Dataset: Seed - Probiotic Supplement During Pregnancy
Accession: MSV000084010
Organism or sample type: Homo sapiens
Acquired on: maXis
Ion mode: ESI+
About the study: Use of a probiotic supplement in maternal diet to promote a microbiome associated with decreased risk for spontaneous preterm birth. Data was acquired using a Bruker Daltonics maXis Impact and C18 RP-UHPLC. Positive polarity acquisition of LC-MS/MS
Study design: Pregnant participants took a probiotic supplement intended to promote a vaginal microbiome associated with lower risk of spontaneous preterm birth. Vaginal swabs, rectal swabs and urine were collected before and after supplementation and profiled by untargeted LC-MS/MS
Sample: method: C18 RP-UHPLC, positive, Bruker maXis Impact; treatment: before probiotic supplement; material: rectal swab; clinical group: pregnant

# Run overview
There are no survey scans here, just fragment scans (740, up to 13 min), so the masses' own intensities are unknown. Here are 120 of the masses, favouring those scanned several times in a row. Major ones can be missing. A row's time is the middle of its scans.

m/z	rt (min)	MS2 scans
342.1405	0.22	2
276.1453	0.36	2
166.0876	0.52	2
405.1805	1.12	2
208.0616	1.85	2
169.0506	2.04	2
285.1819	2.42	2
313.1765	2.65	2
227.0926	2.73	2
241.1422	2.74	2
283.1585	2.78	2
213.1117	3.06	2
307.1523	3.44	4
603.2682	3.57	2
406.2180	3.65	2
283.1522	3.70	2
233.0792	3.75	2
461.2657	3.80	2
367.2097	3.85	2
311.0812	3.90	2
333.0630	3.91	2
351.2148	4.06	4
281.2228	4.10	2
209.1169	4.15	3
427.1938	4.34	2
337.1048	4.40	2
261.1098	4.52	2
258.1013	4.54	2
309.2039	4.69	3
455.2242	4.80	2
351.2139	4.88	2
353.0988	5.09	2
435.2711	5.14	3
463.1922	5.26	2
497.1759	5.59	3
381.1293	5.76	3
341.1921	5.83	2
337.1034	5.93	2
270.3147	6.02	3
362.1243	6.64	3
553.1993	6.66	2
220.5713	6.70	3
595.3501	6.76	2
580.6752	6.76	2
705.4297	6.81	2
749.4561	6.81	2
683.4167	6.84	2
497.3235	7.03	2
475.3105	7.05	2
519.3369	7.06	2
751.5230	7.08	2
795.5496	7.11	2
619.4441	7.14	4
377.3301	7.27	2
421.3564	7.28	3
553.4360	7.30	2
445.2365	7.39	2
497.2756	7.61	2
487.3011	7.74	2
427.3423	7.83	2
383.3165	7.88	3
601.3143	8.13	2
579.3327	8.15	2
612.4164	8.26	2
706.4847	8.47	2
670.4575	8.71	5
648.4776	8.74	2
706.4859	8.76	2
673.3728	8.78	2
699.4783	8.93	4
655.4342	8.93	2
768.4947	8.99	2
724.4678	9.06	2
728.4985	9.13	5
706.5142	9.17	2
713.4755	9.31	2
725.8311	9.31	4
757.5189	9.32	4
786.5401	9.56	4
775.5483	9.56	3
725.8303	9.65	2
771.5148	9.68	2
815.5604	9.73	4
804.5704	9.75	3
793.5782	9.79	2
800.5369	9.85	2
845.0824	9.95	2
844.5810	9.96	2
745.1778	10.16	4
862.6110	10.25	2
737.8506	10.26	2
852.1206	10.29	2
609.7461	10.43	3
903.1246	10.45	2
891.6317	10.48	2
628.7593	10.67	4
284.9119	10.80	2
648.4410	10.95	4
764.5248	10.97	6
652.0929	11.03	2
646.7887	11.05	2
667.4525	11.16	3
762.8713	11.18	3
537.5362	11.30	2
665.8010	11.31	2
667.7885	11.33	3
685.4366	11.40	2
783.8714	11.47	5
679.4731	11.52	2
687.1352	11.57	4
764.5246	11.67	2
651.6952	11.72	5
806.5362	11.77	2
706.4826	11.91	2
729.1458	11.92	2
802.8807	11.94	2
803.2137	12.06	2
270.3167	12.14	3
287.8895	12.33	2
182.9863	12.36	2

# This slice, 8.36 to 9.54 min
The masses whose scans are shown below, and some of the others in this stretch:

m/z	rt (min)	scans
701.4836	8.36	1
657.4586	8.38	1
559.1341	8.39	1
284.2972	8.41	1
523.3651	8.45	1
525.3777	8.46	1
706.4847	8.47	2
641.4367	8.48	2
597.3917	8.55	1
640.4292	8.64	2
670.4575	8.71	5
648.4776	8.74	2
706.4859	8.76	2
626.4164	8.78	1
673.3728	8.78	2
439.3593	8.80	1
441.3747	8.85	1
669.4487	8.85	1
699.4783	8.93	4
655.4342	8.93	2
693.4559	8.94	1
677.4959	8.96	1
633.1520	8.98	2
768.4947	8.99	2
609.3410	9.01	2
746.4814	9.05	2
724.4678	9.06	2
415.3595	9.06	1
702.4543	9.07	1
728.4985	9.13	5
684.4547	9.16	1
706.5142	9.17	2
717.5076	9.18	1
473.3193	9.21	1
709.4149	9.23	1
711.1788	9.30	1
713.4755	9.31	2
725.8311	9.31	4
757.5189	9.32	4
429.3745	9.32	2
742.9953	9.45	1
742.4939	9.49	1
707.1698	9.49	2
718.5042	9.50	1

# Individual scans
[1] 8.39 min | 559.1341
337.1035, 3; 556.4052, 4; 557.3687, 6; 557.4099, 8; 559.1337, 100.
Reads as siloxane background ion. A better scan would help confirm this.

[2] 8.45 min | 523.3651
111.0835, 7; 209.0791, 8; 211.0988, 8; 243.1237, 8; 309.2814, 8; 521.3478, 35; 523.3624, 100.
Best ion formula, uncertain: C28H52NaO7+. A better scan would help confirm this.

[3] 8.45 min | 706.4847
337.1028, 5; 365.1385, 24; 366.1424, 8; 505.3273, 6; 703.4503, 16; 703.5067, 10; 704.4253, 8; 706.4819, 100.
Best ion formula, uncertain: C40H69NO7P+. A better scan would help confirm this.

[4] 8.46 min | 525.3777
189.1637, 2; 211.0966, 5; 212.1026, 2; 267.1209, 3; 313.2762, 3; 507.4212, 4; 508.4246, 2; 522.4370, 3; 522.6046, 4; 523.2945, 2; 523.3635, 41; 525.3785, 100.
Likely formula C28H54O7 ([M+Na]+, ion C28H54NaO7+).

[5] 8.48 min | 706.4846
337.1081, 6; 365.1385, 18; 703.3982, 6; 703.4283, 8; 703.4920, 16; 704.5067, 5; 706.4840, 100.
Best ion formula, uncertain: C40H69NO7P+. A better scan would help confirm this.

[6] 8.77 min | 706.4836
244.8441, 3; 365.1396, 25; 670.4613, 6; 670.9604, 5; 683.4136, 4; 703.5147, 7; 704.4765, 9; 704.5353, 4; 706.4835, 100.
Best ion formula, uncertain: C40H69NO7P+. A better scan would help confirm this.

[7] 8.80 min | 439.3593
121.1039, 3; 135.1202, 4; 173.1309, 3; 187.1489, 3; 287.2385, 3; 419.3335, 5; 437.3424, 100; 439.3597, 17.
Likely formula C30H46O2 ([M+H]+, ion C30H47O2+).

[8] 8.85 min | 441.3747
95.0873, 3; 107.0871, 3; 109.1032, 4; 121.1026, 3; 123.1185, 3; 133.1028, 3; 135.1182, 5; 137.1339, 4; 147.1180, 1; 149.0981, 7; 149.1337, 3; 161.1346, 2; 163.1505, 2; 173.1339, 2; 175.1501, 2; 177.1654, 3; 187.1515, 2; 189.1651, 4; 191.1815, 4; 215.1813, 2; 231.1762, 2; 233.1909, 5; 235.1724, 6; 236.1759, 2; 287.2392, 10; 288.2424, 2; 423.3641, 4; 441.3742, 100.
[M+H]+ of C30H48O2, probably 11-oxo-alpha-amyrin, CC1CCC2(C)CCC3(C)C(=CC(=O)C4C5(C)CCC(O)C(C)(C)C5CCC43C)C2C1C. Likely class: Prenol lipids.
Assigned peaks:
95.0873 = C7H11+
107.0871 = C8H11+
109.1032 = C8H13+
121.1026 = C9H13+
123.1185 = C9H15+
133.1028 = C10H13+
135.1182 = C10H15+
137.1339 = C10H17+
147.1180 = C11H15+
149.0981 = C10H13O+
149.1337 = C11H17+
161.1346 = C12H17+
163.1505 = C12H19+
173.1339 = C13H17+
175.1501 = C13H19+
177.1654 = C13H21+
189.1651 = C14H21+
191.1815 = C14H23+
215.1813 = C16H23+
231.1762 = C16H23O+
233.1909 = C16H25O+
235.1724 = C15H23O2+
287.2392 = C20H31O+
423.3641 = C30H47O+ (loss of H2O)
441.3742 = precursor
Chance of each structure for C30H48O2 [M+H]+:
11-oxo-alpha-amyrin, CC1CCC2(C)CCC3(C)C(=CC(=O)C4C5(C)CCC(O)C(C)(C)C5CCC43C)C2C1C, p=73%
11-oxo-beta-amyrin, CC1(C)CCC2(C)CCC3(C)C(=CC(=O)C4C5(C)CCC(O)C(C)(C)C5CCC43C)C2C1, p=16%
none of these, p=11%

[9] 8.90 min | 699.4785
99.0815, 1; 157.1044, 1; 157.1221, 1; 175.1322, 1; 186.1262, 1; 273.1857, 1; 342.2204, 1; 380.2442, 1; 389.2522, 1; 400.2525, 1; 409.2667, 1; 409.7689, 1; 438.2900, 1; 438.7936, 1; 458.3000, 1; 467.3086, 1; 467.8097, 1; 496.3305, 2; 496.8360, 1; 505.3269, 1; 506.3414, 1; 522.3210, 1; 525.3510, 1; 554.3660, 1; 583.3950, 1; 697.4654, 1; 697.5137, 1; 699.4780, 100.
Best ion formula, uncertain: C38H69NO8P+. What was isolated is the M+1 isotope of that ion.

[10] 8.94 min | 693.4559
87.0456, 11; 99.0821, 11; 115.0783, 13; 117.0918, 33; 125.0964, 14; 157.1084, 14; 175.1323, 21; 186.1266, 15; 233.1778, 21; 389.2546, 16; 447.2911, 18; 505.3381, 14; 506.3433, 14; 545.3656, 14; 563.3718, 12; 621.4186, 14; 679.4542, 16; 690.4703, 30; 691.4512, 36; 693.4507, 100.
Best ion formula, uncertain: C37H66NaO10+. A better scan would help confirm this.
Assigned peaks:
87.0456 = C4H7O2+
99.0821 = C6H11O+
117.0918 = C6H13O2+
125.0964 = C8H13O+
175.1323 = C9H19O3+
233.1778 = C12H25O4+
447.2911 = C21H44NaO8+
693.4507 = precursor

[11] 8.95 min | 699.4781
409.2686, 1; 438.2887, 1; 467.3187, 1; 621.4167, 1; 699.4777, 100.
Best ion formula, uncertain: C38H69NO8P+. What was isolated is the M+1 isotope of that ion.

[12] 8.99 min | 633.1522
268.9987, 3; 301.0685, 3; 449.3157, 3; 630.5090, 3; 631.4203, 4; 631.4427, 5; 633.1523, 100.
Reads as siloxane background ion. A better scan would help confirm this.

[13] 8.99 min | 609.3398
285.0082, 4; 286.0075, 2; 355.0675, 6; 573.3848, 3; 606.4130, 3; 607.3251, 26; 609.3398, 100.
Reads as siloxane background ion. A better scan would help confirm this.

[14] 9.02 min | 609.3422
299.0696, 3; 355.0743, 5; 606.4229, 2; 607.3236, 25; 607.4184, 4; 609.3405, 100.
Reads as siloxane background ion. A better scan would help confirm this.

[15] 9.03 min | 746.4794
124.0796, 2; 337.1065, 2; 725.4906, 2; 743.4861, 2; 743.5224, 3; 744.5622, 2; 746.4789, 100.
Best ion formula, uncertain: C42H69NO8P+. A better scan would help confirm this.

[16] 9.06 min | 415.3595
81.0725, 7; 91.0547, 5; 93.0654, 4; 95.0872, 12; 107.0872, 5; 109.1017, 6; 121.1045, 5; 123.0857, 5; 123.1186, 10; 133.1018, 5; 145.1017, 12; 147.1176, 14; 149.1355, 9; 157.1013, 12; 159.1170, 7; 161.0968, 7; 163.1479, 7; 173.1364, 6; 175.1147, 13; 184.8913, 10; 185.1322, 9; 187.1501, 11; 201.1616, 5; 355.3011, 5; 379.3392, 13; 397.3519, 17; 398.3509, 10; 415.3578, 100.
Best ion formula, uncertain: C28H47O2+.
Assigned peaks:
91.0547 = C7H7+
95.0872 = C7H11+
107.0872 = C8H11+
109.1017 = C8H13+
123.1186 = C9H15+
133.1018 = C10H13+
145.1017 = C11H13+
147.1176 = C11H15+
157.1013 = C12H13+
159.1170 = C12H15+
161.0968 = C11H13O+
163.1479 = C12H19+
175.1147 = C12H15O+
185.1322 = C14H17+
187.1501 = C14H19+
355.3011 = C25H39O+ (loss of C3H8O)
379.3392 = C28H43+ (loss of 2 H2O)
397.3519 = C28H45O+ (loss of H2O)
415.3578 = precursor
Chance of each structure for C28H46O2 [M+H]+:
CC(C)=C(C)CCC(C)C1C(O)CC2C3CC=C4CC(O)CCC4(C)C3CCC21C, p=4%
C=C(CCC(C)C1CCC2C3CC=C4C(O)C(O)CCC4(C)C3CCC12C)C(C)C, p=4%
zymosterol intermediate 1a, CC(C)=CCCC(C)C1CCC2C3=C(CCC21C)C1(C)CCC(O)C(CO)C1CC3, p=4%
none of these, p=88%

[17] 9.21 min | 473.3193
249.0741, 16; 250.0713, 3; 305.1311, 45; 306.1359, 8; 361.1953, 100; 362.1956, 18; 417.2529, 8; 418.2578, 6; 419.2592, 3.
Likely formula C29H45O3P ([M+H]+, ion C29H46O3P+). Likely class: Benzene and substituted derivatives.
Assigned peaks:
305.1311 = C17H22O3P+
361.1953 = C21H30O3P+
417.2529 = C25H38O3P+ (loss of C4H8)
Chance of each structure for C29H45O3P [M+H]+:
CC(C)(C)c1ccc(OP(C)(=O)Oc2ccc(C(C)(C)C)cc2C(C)(C)C)c(C(C)(C)C)c1, p=25%
bis(2,4-ditert-butylphenyl) methyl phosphite, COP(Oc1ccc(C(C)(C)C)cc1C(C)(C)C)Oc1ccc(C(C)(C)C)cc1C(C)(C)C, p=14%
Cc1cc(C(C)(C)C)c(OP(O)Oc2ccc(C(C)(C)C)cc2C(C)(C)C)c(C(C)(C)C)c1, p=11%
none of these, p=50%

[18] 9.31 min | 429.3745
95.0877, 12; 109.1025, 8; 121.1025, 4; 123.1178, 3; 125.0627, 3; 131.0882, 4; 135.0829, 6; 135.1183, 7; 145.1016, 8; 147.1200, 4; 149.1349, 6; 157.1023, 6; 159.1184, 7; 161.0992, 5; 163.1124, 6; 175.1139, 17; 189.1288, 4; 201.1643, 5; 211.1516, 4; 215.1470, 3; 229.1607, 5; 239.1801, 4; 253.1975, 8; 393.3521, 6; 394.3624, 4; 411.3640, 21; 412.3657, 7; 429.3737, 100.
[M+H]+ of C29H48O2; best candidate, uncertain: CCC(CCC(C)C1CCC2C3C(=O)C=C4CC(O)CCC4(C)C3CCC12C)C(C)C.
Assigned peaks:
95.0877 = C7H11+
109.1025 = C8H13+
121.1025 = C9H13+
123.1178 = C9H15+
135.0829 = C9H11O+
135.1183 = C10H15+
145.1016 = C11H13+
149.1349 = C11H17+
157.1023 = C12H13+
159.1184 = C12H15+
163.1124 = C11H15O+
175.1139 = C12H15O+
189.1288 = C13H17O+
201.1643 = C15H21+
211.1516 = C16H19+
229.1607 = C16H21O+
393.3521 = C29H45+ (loss of 2 H2O)
411.3640 = C29H47O+ (loss of H2O)
429.3737 = precursor
Chance of each structure for C29H48O2 [M+H]+:
CCC(CCC(C)C1CCC2C3C(=O)C=C4CC(O)CCC4(C)C3CCC12C)C(C)C, p=57%
none of these, p=43%

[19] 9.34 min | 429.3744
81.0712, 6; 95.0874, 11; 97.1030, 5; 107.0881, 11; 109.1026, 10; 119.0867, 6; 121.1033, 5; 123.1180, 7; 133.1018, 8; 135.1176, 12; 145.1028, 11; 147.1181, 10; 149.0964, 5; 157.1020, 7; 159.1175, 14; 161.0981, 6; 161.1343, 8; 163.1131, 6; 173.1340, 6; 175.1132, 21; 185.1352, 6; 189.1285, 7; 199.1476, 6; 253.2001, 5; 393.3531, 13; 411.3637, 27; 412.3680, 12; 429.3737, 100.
Tentatively CCC(CCC(C)C1CCC2C3C(=O)C=C4CC(O)CCC4(C)C3CCC12C)C(C)C or a related isomer (C29H48O2, [M+H]+). Likely class: Steroids and steroid derivatives.
Assigned peaks:
81.0712 = C6H9+
95.0874 = C7H11+
97.1030 = C7H13+
109.1026 = C8H13+
119.0867 = C9H11+
121.1033 = C9H13+
123.1180 = C9H15+
133.1018 = C10H13+
135.1176 = C10H15+
145.1028 = C11H13+
147.1181 = C11H15+
149.0964 = C10H13O+
157.1020 = C12H13+
159.1175 = C12H15+
161.0981 = C11H13O+
161.1343 = C12H17+
163.1131 = C11H15O+
173.1340 = C13H17+
175.1132 = C12H15O+
185.1352 = C14H17+
189.1285 = C13H17O+
199.1476 = C15H19+
393.3531 = C29H45+ (loss of 2 H2O)
411.3637 = C29H47O+ (loss of H2O)
429.3737 = precursor
Chance of each structure for C29H48O2 [M+H]+:
CCC(CCC(C)C1CCC2C3C(=O)C=C4CC(O)CCC4(C)C3CCC12C)C(C)C, p=35%
CCC(CCC(C)C1CCC2C3C(C=O)=C4CC(O)CCC4(C)C3CCC12C)C(C)C, p=7%
Stigmastane-3,6-dione, CCC(CCC(C)C1CCC2C3CC(=O)C4CC(=O)CCC4(C)C3CCC12C)C(C)C, p=5%
none of these, p=53%

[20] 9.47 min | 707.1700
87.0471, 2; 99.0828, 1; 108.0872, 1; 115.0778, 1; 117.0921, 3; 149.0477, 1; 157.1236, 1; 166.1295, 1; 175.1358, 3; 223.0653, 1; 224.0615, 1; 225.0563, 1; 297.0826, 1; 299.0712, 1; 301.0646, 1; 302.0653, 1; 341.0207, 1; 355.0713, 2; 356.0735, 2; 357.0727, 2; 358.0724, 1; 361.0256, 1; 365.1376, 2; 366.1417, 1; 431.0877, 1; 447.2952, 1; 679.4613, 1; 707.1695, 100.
Reads as siloxane background ion. A better scan would help confirm this.

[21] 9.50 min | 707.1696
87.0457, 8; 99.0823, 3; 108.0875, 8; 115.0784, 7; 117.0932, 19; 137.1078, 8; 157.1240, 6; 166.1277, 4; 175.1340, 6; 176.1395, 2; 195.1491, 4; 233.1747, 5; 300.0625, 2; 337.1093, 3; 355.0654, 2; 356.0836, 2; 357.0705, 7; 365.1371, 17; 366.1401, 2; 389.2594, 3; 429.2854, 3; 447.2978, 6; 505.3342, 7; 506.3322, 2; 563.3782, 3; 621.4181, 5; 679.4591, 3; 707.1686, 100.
Reads as siloxane background ion. A better scan would help confirm this.

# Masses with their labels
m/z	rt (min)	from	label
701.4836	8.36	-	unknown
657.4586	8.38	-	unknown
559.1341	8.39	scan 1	probably a siloxane background ion
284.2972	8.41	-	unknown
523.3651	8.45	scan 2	tentatively C28H52NaO7+
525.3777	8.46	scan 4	probably C28H54O7 [M+Na]+
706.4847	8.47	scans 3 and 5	tentatively C40H69NO7P+
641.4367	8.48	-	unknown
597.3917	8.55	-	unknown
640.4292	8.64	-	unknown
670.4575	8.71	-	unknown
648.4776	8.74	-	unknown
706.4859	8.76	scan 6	tentatively C40H69NO7P+
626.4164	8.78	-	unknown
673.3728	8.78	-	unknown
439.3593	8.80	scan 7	probably C30H46O2 [M+H]+
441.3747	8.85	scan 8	likely 11-oxo-alpha-amyrin, C30H48O2 [M+H]+
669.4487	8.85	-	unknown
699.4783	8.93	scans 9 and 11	perhaps an isotope peak of C38H69NO8P+
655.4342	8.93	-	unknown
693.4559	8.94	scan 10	tentatively C37H66NaO10+
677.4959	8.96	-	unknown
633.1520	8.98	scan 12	probably a siloxane background ion
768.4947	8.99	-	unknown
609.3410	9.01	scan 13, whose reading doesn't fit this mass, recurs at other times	unknown (perhaps background, or a peak's tail)
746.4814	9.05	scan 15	tentatively C42H69NO8P+
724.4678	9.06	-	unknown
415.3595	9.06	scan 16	tentatively C28H47O2+
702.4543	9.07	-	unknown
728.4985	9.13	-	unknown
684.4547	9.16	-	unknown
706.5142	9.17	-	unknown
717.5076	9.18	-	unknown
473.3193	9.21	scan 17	probably C29H45O3P [M+H]+
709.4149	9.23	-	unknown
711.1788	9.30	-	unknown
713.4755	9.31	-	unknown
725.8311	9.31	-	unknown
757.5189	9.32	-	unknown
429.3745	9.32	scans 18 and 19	tentatively CCC(CCC(C)C1CCC2C3C(=O)C=C4CC(O)CCC4(C)C3CCC12C)C(C)C, C29H48O2 [M+H]+
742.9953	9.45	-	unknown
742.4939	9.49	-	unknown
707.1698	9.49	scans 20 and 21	probably a siloxane background ion
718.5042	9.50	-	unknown